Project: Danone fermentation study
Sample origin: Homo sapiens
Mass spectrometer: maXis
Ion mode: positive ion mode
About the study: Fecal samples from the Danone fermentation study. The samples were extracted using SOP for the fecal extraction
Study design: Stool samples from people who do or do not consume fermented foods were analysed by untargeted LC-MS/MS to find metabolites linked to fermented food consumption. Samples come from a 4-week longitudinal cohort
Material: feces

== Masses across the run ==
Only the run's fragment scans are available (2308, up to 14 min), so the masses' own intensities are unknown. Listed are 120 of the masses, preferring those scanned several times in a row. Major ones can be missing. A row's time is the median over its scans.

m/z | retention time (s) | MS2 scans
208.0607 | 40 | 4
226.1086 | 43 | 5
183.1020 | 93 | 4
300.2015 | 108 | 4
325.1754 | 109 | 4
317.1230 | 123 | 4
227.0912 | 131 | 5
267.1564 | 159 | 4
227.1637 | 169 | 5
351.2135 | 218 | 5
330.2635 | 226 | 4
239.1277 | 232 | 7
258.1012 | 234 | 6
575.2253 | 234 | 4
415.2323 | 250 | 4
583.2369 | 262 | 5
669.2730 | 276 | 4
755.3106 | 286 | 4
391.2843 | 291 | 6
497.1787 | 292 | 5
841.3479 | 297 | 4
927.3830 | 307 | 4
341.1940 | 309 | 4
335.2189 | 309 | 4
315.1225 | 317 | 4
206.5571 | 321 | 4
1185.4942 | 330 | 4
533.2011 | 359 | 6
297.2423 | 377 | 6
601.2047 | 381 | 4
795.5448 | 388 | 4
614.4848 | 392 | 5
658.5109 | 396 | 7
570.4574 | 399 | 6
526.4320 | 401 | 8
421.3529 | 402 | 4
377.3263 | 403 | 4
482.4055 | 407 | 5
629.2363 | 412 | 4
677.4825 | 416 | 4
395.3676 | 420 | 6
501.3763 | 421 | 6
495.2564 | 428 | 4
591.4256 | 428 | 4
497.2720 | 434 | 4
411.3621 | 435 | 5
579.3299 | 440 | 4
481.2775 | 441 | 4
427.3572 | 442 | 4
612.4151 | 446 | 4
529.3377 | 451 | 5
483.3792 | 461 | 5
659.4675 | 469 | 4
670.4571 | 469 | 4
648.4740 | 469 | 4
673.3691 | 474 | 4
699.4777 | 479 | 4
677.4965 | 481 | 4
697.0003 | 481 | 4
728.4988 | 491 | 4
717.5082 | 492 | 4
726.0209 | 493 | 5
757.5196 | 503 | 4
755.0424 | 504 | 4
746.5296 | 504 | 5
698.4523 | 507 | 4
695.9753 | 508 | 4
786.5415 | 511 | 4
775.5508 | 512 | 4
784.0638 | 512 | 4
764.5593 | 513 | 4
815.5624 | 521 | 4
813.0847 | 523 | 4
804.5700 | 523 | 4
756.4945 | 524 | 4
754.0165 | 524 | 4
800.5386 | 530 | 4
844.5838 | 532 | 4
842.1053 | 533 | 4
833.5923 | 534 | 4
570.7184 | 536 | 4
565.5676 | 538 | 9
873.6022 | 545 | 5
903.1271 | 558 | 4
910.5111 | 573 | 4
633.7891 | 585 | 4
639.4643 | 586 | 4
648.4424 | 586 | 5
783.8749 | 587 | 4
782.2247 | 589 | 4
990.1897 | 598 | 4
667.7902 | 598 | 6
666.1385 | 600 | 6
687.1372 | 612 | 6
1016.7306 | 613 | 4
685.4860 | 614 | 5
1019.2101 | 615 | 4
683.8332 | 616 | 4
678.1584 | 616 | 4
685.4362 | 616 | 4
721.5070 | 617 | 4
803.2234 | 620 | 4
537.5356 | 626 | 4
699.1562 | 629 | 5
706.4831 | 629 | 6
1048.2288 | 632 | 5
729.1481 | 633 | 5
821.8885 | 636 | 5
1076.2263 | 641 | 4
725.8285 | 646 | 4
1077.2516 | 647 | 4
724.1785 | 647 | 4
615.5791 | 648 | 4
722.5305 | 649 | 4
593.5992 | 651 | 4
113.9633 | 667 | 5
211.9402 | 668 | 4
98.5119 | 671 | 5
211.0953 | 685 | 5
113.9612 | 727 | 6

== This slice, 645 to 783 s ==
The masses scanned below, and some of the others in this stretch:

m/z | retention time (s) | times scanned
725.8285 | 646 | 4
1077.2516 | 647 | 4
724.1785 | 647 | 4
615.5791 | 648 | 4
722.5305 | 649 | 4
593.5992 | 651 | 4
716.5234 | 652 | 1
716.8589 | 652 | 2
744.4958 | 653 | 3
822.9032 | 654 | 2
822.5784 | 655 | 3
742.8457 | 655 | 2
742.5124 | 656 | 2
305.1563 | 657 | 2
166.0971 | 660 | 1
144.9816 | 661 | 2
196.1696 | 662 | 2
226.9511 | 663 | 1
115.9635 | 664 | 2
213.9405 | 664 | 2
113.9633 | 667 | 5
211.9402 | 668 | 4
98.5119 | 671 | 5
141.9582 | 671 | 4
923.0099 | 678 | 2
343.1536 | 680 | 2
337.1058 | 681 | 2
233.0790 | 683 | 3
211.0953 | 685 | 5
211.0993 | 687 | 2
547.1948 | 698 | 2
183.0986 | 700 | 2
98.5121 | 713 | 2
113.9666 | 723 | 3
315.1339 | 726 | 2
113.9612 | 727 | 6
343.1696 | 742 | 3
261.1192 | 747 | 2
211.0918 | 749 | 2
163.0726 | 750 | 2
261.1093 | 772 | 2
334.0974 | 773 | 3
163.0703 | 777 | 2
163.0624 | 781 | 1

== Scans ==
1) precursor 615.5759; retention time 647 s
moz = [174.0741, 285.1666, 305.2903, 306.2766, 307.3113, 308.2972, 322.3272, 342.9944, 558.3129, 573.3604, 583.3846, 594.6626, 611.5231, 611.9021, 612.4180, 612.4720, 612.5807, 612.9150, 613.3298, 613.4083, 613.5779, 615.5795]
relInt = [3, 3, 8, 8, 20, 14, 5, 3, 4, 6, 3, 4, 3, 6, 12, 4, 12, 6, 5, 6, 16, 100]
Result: Best ion formula, uncertain: C38H76N2NaO2+. Another ion of the same compound would help confirm this.

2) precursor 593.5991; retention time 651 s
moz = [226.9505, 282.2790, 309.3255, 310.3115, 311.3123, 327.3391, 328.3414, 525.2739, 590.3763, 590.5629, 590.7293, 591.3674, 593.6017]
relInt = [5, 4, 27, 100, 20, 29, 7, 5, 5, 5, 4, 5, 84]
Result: Tentatively CCCCCCCCCCCCCCCCCC(=O)NCCNC(=O)CCCCCCCCCCCCCCCCC or a related isomer (C38H76N2O2, [M+H]+). A better scan would help confirm this.
Annotated peaks:
593.6017 = C38H77N2O2+ (precursor)
310.3115 = C20H40NO+
309.3255 = C20H41N2+
282.2790 = C18H36NO+

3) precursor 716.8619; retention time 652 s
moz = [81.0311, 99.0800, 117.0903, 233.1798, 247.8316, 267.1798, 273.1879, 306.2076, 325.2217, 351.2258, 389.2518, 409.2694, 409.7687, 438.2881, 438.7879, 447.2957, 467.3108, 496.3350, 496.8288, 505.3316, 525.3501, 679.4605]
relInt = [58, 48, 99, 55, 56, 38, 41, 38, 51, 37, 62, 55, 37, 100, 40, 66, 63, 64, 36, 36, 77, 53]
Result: No confident match or formula.

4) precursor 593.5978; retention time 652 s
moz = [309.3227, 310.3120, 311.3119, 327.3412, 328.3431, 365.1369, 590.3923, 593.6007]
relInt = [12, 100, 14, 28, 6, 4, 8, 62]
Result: Tentatively CCCCCCCCCCCCCCCCCC(=O)NCCNC(=O)CCCCCCCCCCCCCCCCC or a related isomer (C38H76N2O2, [M+H]+). A better scan would help confirm this.
Annotated peaks:
593.6007 = C38H77N2O2+ (precursor)
310.3120 = C20H40NO+

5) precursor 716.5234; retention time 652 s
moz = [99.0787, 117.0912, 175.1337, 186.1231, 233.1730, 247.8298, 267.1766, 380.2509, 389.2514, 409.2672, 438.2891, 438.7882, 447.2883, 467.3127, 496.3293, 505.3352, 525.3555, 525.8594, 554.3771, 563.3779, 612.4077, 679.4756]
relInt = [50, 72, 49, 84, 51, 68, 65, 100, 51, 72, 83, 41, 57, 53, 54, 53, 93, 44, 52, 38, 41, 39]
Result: Small ions: 117.0912 C6H13O2+.

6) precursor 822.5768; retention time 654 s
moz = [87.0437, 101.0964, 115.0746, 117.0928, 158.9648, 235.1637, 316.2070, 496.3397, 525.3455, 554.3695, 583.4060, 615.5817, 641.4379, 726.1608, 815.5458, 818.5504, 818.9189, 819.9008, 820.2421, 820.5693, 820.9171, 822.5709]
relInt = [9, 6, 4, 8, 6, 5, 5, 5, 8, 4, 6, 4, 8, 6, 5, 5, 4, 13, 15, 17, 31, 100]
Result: Small ions: 101.0964 C6H13O+, 87.0437 C4H7O2+.

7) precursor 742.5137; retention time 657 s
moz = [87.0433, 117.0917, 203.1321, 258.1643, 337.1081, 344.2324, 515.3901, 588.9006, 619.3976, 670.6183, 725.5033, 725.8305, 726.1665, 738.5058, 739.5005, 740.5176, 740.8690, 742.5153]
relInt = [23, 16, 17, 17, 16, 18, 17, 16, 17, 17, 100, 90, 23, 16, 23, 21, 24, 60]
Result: Small ions: 117.0917 C6H13O2+, 87.0433 C4H7O2+.

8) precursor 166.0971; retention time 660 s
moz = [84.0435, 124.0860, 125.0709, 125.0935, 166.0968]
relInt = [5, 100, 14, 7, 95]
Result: Likely formula C8H11N3O ([M+H]+, ion C8H12N3O+). Likely class: Organonitrogen compounds.
Annotated peaks:
166.0968 = C8H12N3O+ (precursor)
125.0709 = C6H9N2O+
124.0860 = C6H10N3+
84.0435 = C4H6NO+
Possible structures for C8H11N3O [M+H]+ (probability):
0.05 N-(4,6-dimethylpyrimidin-2-yl)acetamide, CC(=O)Nc1nc(C)cc(C)n1
0.05 N-(2,5-dimethylpyrimidin-4-yl)acetamide, CC(=O)Nc1nc(C)ncc1C (in silico)
0.90 other

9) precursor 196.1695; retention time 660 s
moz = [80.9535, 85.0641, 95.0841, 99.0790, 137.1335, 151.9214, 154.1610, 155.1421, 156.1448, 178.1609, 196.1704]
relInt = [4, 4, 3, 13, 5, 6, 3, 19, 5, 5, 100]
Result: The ion is C12H22NO+. A better scan would help confirm this.

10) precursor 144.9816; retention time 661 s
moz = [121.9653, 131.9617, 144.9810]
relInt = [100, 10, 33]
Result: Reads as inorganic or metal-containing ion.

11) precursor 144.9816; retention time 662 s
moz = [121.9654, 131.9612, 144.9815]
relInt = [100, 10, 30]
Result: Reads as inorganic or metal-containing ion.

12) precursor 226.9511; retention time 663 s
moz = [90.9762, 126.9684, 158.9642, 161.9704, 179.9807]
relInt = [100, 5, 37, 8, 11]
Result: Reads as salt cluster ion.

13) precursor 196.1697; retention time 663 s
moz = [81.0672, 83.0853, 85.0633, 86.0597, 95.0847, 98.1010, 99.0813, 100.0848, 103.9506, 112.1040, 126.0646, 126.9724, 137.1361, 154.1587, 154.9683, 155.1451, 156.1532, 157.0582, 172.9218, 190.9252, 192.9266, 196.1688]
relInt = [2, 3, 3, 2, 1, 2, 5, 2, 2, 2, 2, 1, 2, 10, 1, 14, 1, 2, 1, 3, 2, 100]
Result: The ion is C12H22NO+. A better scan would help confirm this.

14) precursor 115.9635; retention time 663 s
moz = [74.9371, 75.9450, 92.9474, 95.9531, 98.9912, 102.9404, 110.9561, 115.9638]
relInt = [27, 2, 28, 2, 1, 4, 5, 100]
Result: Reads as inorganic or metal-containing ion.

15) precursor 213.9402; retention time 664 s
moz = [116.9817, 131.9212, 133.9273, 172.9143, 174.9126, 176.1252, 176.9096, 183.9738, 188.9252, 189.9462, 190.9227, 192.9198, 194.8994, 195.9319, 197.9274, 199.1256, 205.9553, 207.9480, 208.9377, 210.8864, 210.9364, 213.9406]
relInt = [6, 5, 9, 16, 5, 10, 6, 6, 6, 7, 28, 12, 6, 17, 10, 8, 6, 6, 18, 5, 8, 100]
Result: Reads as inorganic or metal-containing ion.

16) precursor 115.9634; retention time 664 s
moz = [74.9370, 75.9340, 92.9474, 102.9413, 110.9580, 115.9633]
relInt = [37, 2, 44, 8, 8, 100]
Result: Reads as inorganic or metal-containing ion.

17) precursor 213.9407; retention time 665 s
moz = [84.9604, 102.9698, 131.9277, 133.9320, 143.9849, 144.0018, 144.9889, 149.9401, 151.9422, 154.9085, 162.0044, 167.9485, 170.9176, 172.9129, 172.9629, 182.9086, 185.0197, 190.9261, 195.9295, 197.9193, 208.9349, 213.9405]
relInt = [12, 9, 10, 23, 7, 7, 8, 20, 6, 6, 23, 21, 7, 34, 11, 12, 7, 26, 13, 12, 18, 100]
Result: Reads as inorganic or metal-containing ion.

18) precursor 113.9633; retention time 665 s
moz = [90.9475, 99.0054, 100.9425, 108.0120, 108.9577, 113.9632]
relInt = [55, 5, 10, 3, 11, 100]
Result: Reads as inorganic or metal-containing ion.

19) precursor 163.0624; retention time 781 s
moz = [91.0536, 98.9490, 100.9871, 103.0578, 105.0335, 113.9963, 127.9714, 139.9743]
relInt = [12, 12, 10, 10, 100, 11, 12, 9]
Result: Best ion formula, uncertain: C7H7N4O+. A better scan would help confirm this.

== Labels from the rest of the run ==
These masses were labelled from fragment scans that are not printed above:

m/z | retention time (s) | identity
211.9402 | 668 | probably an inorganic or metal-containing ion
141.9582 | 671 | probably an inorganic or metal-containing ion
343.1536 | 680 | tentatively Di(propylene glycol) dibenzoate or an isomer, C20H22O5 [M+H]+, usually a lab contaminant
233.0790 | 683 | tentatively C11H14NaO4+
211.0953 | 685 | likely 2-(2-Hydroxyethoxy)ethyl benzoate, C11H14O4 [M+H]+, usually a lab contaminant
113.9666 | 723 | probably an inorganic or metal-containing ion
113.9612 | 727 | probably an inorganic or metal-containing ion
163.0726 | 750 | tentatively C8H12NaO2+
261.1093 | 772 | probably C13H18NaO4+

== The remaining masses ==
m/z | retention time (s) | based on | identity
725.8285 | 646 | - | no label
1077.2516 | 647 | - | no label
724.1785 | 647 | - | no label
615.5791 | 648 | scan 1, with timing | probably [M+Na]+ of the molecule that gives 593.5992 (C38H76N2O2), usually a lab contaminant
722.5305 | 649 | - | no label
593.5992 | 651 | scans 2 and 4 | tentatively CCCCCCCCCCCCCCCCCC(=O)NCCNC(=O)CCCCCCCCCCCCCCCCC or an isomer, C38H76N2O2 [M+H]+, usually a lab contaminant
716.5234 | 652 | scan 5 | no label
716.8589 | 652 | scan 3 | no label
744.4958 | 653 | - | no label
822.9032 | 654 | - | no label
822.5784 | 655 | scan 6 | no label
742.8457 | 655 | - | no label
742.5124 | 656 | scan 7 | no label
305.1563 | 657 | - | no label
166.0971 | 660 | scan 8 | probably C8H11N3O [M+H]+
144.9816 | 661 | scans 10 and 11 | probably an inorganic or metal-containing ion
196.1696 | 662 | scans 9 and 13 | probably C12H22NO+
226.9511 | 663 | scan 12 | probably a salt cluster ion
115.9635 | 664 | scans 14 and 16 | probably an inorganic or metal-containing ion
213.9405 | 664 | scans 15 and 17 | probably an inorganic or metal-containing ion
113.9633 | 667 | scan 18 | probably an inorganic or metal-containing ion
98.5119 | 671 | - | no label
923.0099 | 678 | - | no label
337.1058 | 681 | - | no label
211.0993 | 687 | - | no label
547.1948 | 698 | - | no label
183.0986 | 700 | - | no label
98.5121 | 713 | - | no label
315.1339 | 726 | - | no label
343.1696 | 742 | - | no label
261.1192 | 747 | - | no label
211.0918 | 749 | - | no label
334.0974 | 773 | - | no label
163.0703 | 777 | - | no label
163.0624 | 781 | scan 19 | tentatively C7H7N4O+

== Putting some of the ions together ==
- At 651 s, 2 masses probably come from one molecule, tentatively CCCCCCCCCCCCCCCCCC(=O)NCCNC(=O)CCCCCCCCCCCCCCCCC or an isomer (C38H76N2O2), usually a lab contaminant: 593.5992 [M+H]+ and 615.5791 [M+Na]+.